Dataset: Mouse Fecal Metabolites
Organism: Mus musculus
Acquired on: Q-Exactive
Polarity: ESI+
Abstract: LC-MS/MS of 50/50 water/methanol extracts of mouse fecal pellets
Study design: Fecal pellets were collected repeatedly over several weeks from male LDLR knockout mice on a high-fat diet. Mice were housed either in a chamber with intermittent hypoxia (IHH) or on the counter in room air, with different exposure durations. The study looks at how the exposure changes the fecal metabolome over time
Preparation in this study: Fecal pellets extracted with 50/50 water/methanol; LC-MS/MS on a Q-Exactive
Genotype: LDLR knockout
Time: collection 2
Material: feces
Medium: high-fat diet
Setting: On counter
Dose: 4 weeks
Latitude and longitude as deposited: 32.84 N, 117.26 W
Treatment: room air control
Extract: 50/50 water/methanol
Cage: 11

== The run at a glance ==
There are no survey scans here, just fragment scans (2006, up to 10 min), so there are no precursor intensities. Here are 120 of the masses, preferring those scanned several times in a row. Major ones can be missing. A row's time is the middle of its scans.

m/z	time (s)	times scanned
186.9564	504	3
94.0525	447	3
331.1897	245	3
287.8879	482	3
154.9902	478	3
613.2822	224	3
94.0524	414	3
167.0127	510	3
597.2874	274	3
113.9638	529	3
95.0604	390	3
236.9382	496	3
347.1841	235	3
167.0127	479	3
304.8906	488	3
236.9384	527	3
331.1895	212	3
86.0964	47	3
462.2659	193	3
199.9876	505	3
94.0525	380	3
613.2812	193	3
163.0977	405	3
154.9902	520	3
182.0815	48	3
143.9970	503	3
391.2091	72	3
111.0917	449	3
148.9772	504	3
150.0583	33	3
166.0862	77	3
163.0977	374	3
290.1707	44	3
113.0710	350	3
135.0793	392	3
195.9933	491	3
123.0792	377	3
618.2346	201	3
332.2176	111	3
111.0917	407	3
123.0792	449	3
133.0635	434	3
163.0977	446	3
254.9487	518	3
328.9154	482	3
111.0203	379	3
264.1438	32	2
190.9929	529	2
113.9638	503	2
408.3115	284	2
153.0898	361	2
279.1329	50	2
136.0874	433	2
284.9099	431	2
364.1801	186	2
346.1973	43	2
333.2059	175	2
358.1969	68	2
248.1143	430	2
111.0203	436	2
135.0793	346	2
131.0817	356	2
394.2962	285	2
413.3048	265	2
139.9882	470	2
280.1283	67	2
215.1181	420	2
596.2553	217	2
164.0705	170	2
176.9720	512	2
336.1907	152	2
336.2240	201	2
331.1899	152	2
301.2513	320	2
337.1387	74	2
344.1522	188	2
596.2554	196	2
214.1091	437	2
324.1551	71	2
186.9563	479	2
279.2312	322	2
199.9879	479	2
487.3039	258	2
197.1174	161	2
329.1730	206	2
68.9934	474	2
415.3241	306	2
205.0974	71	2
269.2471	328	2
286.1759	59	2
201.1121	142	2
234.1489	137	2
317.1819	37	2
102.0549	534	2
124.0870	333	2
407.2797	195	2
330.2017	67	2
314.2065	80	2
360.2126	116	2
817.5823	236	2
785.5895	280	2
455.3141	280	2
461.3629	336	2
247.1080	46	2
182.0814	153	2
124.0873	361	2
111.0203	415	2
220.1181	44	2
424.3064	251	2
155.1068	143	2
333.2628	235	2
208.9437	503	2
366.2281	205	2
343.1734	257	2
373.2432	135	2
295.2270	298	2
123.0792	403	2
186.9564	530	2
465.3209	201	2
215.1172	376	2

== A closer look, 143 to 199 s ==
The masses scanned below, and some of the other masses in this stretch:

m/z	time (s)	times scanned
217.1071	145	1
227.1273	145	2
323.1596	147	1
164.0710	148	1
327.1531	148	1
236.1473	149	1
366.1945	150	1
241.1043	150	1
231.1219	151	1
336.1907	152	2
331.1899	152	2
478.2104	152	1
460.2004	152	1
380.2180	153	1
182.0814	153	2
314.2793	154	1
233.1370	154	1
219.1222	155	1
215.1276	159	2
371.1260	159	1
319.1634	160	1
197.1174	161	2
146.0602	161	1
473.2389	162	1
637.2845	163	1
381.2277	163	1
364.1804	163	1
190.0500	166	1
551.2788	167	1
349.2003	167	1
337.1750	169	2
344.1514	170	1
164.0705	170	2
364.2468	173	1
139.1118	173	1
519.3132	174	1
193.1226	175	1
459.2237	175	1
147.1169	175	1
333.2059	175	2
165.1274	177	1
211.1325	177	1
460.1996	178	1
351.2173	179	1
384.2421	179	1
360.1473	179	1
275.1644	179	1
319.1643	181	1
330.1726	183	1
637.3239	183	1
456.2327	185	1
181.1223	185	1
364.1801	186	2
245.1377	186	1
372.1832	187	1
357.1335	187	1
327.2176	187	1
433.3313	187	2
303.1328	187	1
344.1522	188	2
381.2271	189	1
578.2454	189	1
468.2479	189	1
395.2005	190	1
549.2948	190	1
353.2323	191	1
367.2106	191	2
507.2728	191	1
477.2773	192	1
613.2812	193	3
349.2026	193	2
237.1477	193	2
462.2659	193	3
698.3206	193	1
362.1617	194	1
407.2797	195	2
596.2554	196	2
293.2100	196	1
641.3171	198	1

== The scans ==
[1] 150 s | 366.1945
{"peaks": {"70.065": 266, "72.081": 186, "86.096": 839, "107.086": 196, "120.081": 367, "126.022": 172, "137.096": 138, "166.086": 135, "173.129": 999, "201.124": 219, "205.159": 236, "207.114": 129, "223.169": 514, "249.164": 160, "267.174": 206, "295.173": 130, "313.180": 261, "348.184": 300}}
Ion formula probably C16H32NO6S+. Another ion of the same compound would help confirm this. Estimated probability 0.60.
Peak assignments:
348.184: C16H30NO5S+ loss of H2O
223.169: C14H23O2+
205.159: C14H21O+
166.086: C9H12NO2+
137.096: C9H13O+
126.022: C2H8NO3S+
120.081: C8H10N+
107.086: C8H11+
86.096: C5H12N+
72.081: C4H10N+
70.065: C4H8N+

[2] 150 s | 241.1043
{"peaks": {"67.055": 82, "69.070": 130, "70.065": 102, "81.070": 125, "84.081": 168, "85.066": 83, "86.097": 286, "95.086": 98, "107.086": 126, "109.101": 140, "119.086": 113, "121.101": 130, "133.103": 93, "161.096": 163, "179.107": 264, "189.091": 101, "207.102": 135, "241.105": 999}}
Small ions: 109.101 C8H13+, 95.086 C7H11+, 86.097 C5H12N+, 85.066 C5H9O+, 84.081 C5H10N+, 81.070 C6H9+, 69.070 C5H9+, 67.055 C5H7+.

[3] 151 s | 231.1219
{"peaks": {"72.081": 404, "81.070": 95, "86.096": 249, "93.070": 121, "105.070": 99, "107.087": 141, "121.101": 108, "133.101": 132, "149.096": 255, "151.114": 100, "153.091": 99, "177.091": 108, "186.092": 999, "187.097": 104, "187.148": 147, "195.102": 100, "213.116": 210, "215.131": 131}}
Precursor loses 3 H2O to 177.091. Small ions: 133.101 C10H13+, 105.070 C8H9+, 93.070 C7H9+, 86.096 C5H12N+, 81.070 C6H9+, 72.081 C4H10N+.

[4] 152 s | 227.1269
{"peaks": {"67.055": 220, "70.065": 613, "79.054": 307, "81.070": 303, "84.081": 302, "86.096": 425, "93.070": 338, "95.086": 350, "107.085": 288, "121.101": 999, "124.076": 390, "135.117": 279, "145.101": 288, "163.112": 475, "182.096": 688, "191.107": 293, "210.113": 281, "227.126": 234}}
Precursor loses 2 H2O to 191.107, CH2O2 + H2O to 163.112, C5H8O4 to 95.086, C6H10O4 to 81.070. Small ions: 135.117 C10H15+, 107.085 C8H11+, 95.086 C7H11+, 93.070 C7H9+, 86.096 C5H12N+, 84.081 C5H10N+, 81.070 C6H9+, 79.054 C6H7+, 70.065 C4H8N+, 67.055 C5H7+.

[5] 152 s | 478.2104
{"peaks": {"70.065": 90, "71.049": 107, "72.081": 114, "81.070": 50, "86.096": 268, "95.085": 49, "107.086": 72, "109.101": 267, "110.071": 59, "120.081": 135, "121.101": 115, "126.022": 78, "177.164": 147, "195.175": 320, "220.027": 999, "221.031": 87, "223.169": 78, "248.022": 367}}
Small ions: 120.081 C8H10N+, 109.101 C8H13+, 107.086 C8H11+, 86.096 C5H12N+, 72.081 C4H10N+, 70.065 C4H8N+.

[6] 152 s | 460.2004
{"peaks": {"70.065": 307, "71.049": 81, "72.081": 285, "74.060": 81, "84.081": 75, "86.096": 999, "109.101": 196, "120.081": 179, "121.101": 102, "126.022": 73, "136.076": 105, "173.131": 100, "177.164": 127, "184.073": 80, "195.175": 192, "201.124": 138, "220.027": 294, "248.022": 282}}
Small ions: 120.081 C8H10N+, 109.101 C8H13+, 86.096 C5H12N+, 84.081 C5H10N+, 74.060 C3H8NO+, 72.081 C4H10N+, 70.065 C4H8N+.

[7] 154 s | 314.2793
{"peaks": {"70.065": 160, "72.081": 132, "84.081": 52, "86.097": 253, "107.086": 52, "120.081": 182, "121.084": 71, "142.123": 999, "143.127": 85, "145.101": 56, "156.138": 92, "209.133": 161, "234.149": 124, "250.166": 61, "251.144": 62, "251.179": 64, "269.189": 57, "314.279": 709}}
Small ions: 107.086 C8H11+, 86.097 C5H12N+, 84.081 C5H10N+, 72.081 C4H10N+, 70.065 C4H8N+. Candidate ion formulas, none certain: C17H36N3O2+, score 0.09.

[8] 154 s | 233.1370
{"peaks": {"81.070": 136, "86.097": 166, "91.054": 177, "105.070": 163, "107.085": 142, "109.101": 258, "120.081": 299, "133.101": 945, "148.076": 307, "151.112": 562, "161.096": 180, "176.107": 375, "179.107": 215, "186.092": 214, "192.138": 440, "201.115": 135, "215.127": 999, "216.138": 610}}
Precursor loses H2O to 215.127, 3 H2O to 179.107. Small ions: 133.101 C10H13+, 120.081 C8H10N+, 109.101 C8H13+, 107.085 C8H11+, 105.070 C8H9+, 91.054 C7H7+, 86.097 C5H12N+, 81.070 C6H9+.

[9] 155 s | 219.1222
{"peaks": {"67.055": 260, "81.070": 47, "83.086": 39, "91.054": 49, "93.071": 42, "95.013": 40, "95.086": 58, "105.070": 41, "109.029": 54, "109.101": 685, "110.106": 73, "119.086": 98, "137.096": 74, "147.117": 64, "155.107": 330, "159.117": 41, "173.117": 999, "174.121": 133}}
Tentatively 2-Hydroxydecanedioic acid, O=C(O)CCCCCCCC(O)C(=O)O (C10H18O5, [M+H]+). Estimated probability 0.56.
Ranked candidates for C10H18O5 [M+H]+:
0.56 2-Hydroxydecanedioic acid, O=C(O)CCCCCCCC(O)C(=O)O
0.44 other
Peak assignments:
173.117: C9H17O3+ loss of CH2O2
155.107: C9H15O2+ loss of CH2O2 + H2O
137.096: C9H13O+
119.086: C9H11+
109.101: C8H13+
109.029: C6H5O2+
105.070: C8H9+
95.086: C7H11+
95.013: C5H3O2+
93.071: C7H9+
91.054: C7H7+
81.070: C6H9+
67.055: C5H7+

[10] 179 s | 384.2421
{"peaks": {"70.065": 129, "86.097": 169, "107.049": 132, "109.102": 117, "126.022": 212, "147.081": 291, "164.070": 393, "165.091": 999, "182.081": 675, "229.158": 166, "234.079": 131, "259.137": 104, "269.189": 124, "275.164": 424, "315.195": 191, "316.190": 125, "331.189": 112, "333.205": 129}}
Small ions: 86.097 C5H12N+, 70.065 C4H8N+.

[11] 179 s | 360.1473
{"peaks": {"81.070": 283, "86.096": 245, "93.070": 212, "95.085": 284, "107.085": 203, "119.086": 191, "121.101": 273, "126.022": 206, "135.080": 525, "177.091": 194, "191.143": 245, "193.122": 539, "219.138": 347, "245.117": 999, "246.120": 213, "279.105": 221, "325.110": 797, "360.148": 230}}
C16H26NO6S+; most likely C16H25NO6S as [M+H]+. No structure assigned. A better scan would help confirm this. Estimated probability 0.81.
Ranked candidates for C16H25NO6S [M+H]+:
0.14 COc1cc(CCCCCCC(=O)NCCS(=O)(=O)O)ccc1O (in silico)
0.86 other
Peak assignments:
360.148: precursor
325.110: C16H21O5S+ loss of H2O + NH3
279.105: C15H19O3S+
245.117: C15H17O3+
219.138: C14H19O2+
193.122: C12H17O2+
191.143: C13H19O+
177.091: C11H13O2+
135.080: C9H11O+
126.022: C2H8NO3S+
119.086: C9H11+
107.085: C8H11+
95.085: C7H11+
93.070: C7H9+
86.096: C5H12N+
81.070: C6H9+

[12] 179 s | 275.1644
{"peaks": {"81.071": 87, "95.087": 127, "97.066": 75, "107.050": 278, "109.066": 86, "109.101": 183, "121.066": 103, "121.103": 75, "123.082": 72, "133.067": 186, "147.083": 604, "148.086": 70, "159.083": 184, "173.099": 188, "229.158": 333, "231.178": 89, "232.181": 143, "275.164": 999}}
Composition C17H23O3+; not identified further. A better scan would help confirm this.

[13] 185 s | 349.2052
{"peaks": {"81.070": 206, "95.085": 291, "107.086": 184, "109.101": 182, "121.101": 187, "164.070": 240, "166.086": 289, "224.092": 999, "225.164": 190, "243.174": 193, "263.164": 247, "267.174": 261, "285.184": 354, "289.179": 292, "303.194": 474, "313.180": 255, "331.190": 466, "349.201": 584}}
Small ions: 109.101 C8H13+, 107.086 C8H11+, 95.085 C7H11+, 81.070 C6H9+.

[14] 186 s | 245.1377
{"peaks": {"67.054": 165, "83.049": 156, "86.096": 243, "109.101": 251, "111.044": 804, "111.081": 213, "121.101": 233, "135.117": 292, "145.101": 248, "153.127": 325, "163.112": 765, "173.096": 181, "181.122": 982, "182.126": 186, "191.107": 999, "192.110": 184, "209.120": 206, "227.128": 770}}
Precursor loses H2O to 227.128, 3 H2O to 191.107, CH2O2 + H2O to 181.122. Small ions: 145.101 C11H13+, 135.117 C10H15+, 109.101 C8H13+, 86.096 C5H12N+, 67.054 C5H7+.

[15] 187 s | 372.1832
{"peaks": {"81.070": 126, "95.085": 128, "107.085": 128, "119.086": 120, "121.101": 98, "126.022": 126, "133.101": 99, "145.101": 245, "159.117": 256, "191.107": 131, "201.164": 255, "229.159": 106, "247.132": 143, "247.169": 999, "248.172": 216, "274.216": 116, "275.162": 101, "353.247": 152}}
Ion formula probably C18H30NO5S+. Estimated probability 0.54.
Peak assignments:
274.216: C18H28NO+ loss of H2O4S
247.169: C16H23O2+
247.132: C15H19O3+
229.159: C16H21O+
201.164: C15H21+
191.107: C12H15O2+
159.117: C12H15+
145.101: C11H13+
133.101: C10H13+
126.022: C2H8NO3S+
119.086: C9H11+
107.085: C8H11+
95.085: C7H11+
81.070: C6H9+

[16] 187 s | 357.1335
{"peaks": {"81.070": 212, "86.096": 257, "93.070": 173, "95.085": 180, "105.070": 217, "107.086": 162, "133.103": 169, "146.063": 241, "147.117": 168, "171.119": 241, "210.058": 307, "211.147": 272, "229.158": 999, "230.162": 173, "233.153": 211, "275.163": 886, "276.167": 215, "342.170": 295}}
Small ions: 147.117 C11H15+, 107.086 C8H11+, 105.070 C8H9+, 95.085 C7H11+, 93.070 C7H9+, 86.096 C5H12N+, 81.070 C6H9+.

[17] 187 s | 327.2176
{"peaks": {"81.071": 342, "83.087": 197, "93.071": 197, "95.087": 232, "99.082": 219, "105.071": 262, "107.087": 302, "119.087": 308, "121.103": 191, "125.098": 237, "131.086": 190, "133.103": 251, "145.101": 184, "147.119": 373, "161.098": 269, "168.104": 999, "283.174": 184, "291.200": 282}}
Small ions: 99.082 C6H11O+, 95.087 C7H11+, 93.071 C7H9+, 83.087 C6H11+, 81.071 C6H9+.

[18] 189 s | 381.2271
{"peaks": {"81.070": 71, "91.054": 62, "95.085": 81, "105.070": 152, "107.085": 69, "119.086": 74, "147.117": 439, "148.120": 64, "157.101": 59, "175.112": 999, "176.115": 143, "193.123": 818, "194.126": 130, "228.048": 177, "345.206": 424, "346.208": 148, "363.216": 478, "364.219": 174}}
C21H33O6+; most likely C21H32O6 as [M+H]+. No structure assigned. Estimated probability 0.75.
Peak assignments:
363.216: C21H31O5+ loss of H2O
345.206: C21H29O4+ loss of 2 H2O
193.123: C12H17O2+
175.112: C12H15O+
157.101: C12H13+
147.117: C11H15+
119.086: C9H11+
107.085: C8H11+
105.070: C8H9+
95.085: C7H11+
91.054: C7H7+
81.070: C6H9+

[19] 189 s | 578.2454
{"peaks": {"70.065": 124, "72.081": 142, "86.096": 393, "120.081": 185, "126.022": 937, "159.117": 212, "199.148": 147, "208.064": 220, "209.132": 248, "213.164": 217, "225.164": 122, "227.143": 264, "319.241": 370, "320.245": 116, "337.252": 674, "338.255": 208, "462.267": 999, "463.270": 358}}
[M+H-H2O]+ of C26H45NO10S2; a weak lead is 3-Sulfocholyltaurine, CC(CCC(=O)NCCS(=O)(=O)O)C1CCC2C3C(O)CC4CC(OS(=O)(=O)O)CCC4(C)C3CC(O)C12C or something close to it. Estimated probability 0.52.
Ranked candidates:
0.20 3-Sulfocholyltaurine, CC(CCC(=O)NCCS(=O)(=O)O)C1CCC2C3C(O)CC4CC(OS(=O)(=O)O)CCC4(C)C3CC(O)C12C as [M+H-H2O]+
0.07 CC(CCC(=O)NCCS(=O)(=O)O)C1CCC2C3C(OS(=O)(=O)O)CC4CC(O)CCC4(C)C3CC(O)C12C as [M+H-H2O]+
0.06 CC(CCC(=O)NCCS(=O)(=O)O)C1CCC2C3C(O)C=C4CC(OS(=O)(=O)O)CCC4(C)C3CCC12C as [M+H]+
0.67 other
Peak assignments:
462.267: C22H40NO9+
337.252: C24H33O+
319.241: C24H31+
227.143: C16H19O+
225.164: C17H21+
213.164: C16H21+
209.132: C16H17+
208.064: C7H14NO4S+
199.148: C15H19+
159.117: C12H15+
126.022: C2H8NO3S+
120.081: C8H10N+
86.096: C5H12N+
72.081: C4H10N+
70.065: C4H8N+

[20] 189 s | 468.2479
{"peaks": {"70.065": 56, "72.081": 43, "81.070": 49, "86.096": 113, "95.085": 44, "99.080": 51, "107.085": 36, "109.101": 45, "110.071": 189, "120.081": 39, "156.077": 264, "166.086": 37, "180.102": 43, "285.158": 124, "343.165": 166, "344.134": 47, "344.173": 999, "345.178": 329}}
Ion formula probably C26H34N3O5+. May be an in-source fragment. Estimated probability 0.71.
Peak assignments:
344.173: C19H24N2O4+•
343.165: C19H23N2O4+
285.158: C17H21N2O2+
180.102: C10H14NO2+
156.077: C6H10N3O2+
110.071: C5H8N3+
109.101: C8H13+
99.080: C6H11O+
95.085: C7H11+
86.096: C5H12N+
81.070: C6H9+
72.081: C4H10N+
70.065: C4H8N+

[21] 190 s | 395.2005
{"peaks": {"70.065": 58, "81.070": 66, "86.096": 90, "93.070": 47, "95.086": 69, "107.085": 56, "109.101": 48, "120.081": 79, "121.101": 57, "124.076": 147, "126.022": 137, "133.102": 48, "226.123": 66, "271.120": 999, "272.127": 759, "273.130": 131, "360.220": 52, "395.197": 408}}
Small ions: 120.081 C8H10N+, 107.085 C8H11+, 95.086 C7H11+, 86.096 C5H12N+, 81.070 C6H9+, 70.065 C4H8N+.

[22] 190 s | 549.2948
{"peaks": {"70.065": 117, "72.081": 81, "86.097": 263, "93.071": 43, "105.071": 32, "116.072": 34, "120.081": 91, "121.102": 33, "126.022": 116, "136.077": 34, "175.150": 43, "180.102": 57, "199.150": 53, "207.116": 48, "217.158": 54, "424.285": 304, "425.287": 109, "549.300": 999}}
Small ions: 120.081 C8H10N+, 93.071 C7H9+, 86.097 C5H12N+, 72.081 C4H10N+, 70.065 C4H8N+.

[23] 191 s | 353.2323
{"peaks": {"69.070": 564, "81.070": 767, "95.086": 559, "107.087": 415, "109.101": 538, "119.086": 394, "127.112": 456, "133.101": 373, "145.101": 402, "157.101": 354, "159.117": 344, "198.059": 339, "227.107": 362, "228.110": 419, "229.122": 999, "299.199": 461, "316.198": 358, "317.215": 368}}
Small ions: 159.117 C12H15+, 145.101 C11H13+, 133.101 C10H13+, 119.086 C9H11+, 109.101 C8H13+, 107.087 C8H11+, 95.086 C7H11+, 81.070 C6H9+, 69.070 C5H9+.

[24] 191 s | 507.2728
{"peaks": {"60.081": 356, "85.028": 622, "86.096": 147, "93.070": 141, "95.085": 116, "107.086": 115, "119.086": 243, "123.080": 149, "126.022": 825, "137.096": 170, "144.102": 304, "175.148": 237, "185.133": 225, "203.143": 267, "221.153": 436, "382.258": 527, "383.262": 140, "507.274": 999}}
C23H43N2O8S+; most likely C23H42N2O8S as [M+H]+. No structure assigned. Estimated probability 0.78.
Ranked candidates for C23H42N2O8S [M+H]+:
0.11 C[N+](C)(C)CC(CC(=O)[O-])OC(=O)CCCCCCCC=CCCCC(=O)NCCS(=O)(=O)O (in silico)
0.89 other
Peak assignments:
507.274: precursor
382.258: C21H36NO5+
221.153: C14H21O2+
203.143: C14H19O+
185.133: C14H17+
175.148: C13H19+
144.102: C7H14NO2+
137.096: C9H13O+
126.022: C2H8NO3S+
123.080: C8H11O+
119.086: C9H11+
107.086: C8H11+
95.085: C7H11+
93.070: C7H9+
86.096: C5H12N+
85.028: C4H5O2+
60.081: C3H10N+

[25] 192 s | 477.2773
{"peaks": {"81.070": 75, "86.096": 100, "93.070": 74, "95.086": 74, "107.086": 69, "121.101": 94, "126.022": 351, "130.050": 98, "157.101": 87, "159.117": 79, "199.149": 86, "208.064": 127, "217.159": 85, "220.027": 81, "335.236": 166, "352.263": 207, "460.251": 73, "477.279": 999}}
Precursor loses NH3 to 460.251. Candidate ion formulas, none certain: C26H41N2O4S+, score 0.67; C29H37N2O4+, score 0.10. Under C26H41N2O4S+: peaks explained: 460.251 C26H38NO4S+, 352.263 C24H34NO+, 217.159 C15H21O+, 208.064 C7H14NO4S+, 199.149 C15H19+, 159.117 C12H15+, 157.101 C12H13+, 130.050 C5H8NO3+, 126.022 C2H8NO3S+, 107.086 C8H11+, 95.086 C7H11+, 93.070 C7H9+, 86.096 C5H12N+, 81.070 C6H9+.

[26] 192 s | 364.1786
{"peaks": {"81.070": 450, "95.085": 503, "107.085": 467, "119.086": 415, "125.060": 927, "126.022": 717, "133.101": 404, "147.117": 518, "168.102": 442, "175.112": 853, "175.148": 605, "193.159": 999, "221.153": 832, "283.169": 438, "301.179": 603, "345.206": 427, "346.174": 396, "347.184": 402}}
Ion formula probably C16H30NO6S+. Estimated probability 0.70.
Peak assignments:
221.153: C14H21O2+
193.159: C13H21O+
175.148: C13H19+
175.112: C12H15O+
168.102: C9H14NO2+
147.117: C11H15+
133.101: C10H13+
126.022: C2H8NO3S+
125.060: C7H9O2+
119.086: C9H11+
107.085: C8H11+
95.085: C7H11+
81.070: C6H9+

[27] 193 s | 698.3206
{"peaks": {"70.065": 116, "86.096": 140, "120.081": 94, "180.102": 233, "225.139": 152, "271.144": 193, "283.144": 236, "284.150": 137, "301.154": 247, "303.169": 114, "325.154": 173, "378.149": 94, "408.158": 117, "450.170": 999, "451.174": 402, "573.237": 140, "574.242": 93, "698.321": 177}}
C35H48N5O8S+; most likely C35H47N5O8S as [M+H]+. No structure assigned. Estimated probability 0.84.
Peak assignments:
698.321: precursor
574.242: C33H36NO8+
573.237: C28H37N4O7S+
450.170: C21H28N3O6S+
180.102: C10H14NO2+
120.081: C8H10N+
86.096: C5H12N+
70.065: C4H8N+

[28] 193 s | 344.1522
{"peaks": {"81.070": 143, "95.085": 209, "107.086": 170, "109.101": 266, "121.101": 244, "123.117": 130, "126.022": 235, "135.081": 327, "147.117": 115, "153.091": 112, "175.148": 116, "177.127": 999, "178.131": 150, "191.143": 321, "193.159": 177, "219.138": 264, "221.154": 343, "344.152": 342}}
Ion formula probably C16H26NO5S+. A better scan would help confirm this. Estimated probability 0.83.
Peak assignments:
344.152: precursor
221.154: C14H21O2+
219.138: C14H19O2+
193.159: C13H21O+
191.143: C13H19O+
177.127: C12H17O+
175.148: C13H19+
153.091: C9H13O2+
147.117: C11H15+
135.081: C9H11O+
126.022: C2H8NO3S+
123.117: C9H15+
109.101: C8H13+
107.086: C8H11+
95.085: C7H11+
81.070: C6H9+

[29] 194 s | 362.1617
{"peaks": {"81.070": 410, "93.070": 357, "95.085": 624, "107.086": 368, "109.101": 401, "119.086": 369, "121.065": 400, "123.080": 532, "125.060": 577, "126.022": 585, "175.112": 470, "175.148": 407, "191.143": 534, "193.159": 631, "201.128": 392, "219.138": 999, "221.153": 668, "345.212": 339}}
Small ions: 119.086 C9H11+, 109.101 C8H13+, 107.086 C8H11+, 95.085 C7H11+, 93.070 C7H9+, 81.070 C6H9+. Candidate ion formulas, none certain: C19H24NO6+, score 0.48; C16H28NO6S+, score 0.17.

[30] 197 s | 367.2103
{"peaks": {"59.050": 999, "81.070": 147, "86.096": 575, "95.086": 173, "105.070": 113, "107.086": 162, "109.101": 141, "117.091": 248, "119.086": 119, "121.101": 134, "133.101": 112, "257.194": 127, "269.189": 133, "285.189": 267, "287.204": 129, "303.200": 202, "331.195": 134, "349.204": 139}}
Small ions: 133.101 C10H13+, 119.086 C9H11+, 109.101 C8H13+, 107.086 C8H11+, 105.070 C8H9+, 95.086 C7H11+, 86.096 C5H12N+, 81.070 C6H9+, 59.050 C3H7O+.

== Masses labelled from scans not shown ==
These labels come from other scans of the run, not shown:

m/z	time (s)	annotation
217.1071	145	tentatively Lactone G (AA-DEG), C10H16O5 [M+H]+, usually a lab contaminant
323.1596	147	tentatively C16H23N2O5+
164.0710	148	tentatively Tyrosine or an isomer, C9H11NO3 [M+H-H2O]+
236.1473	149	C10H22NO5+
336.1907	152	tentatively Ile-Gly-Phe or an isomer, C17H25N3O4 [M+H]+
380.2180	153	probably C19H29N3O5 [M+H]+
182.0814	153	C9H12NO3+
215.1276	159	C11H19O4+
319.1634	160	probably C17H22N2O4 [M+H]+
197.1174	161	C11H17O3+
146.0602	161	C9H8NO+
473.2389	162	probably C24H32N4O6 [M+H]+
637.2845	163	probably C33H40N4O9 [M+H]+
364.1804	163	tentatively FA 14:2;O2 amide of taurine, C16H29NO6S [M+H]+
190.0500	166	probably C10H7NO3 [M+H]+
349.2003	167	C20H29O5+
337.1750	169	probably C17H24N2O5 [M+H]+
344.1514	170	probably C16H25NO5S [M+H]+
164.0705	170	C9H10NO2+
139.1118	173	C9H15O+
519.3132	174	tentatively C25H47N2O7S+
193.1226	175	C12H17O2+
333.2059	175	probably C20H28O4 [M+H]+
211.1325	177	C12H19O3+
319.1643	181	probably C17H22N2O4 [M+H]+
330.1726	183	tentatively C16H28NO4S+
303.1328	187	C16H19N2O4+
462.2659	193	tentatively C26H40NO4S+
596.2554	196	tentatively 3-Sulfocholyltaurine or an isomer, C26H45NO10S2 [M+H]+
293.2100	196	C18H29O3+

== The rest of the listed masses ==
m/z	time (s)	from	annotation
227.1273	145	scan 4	no label
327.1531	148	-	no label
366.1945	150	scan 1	tentatively C16H32NO6S+
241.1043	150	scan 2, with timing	probably [M+Na]+ of the molecule that gives 219.1222 (tentatively 2-Hydroxydecanedioic acid)
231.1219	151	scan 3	no label
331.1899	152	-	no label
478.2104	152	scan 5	no label
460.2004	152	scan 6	no label
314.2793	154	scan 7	no label
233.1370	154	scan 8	no label
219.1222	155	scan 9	tentatively 2-Hydroxydecanedioic acid, C10H18O5 [M+H]+
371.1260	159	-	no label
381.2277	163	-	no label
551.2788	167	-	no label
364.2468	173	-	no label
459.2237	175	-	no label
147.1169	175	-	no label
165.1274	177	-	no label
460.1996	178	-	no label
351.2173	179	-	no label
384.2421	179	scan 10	no label
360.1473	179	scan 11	probably C16H25NO6S [M+H]+
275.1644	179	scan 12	probably C17H23O3+
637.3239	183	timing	probably [2M+H]+ of the molecule that gives 319.1643 (C17H22N2O4)
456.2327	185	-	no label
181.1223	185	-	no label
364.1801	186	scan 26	tentatively C16H30NO6S+
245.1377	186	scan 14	no label
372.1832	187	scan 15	tentatively C18H30NO5S+
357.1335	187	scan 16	no label
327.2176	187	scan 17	no label
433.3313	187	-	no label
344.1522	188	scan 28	tentatively C16H26NO5S+
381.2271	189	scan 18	probably C21H32O6 [M+H]+
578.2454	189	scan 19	tentatively 3-Sulfocholyltaurine or an isomer, C26H45NO10S2 [M+H-H2O]+
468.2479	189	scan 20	tentatively C26H34N3O5+
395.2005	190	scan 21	no label
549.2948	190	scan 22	no label
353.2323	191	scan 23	no label
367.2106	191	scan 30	no label
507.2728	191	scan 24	probably C23H42N2O8S [M+H]+
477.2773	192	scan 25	no label
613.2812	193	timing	probably [M+NH4]+ of the molecule that gives 596.2554 (tentatively 3-Sulfocholyltaurine or an isomer)
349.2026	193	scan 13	no label
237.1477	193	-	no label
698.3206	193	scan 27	probably C35H47N5O8S [M+H]+
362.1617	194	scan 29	no label
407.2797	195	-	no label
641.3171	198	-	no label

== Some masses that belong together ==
- At 155 s, 2 masses probably come from one molecule, tentatively 2-Hydroxydecanedioic acid (C10H18O5): 219.1222 [M+H]+ and 241.1043 [M+Na]+.
- At 181 s, 2 masses probably come from one molecule, C17H22N2O4: 319.1643 [M+H]+ and 637.3239 [2M+H]+.
- At 196 s, 2 masses probably come from one molecule, tentatively 3-Sulfocholyltaurine or an isomer (C26H45NO10S2): 596.2554 [M+H]+ and 613.2812 [M+NH4]+.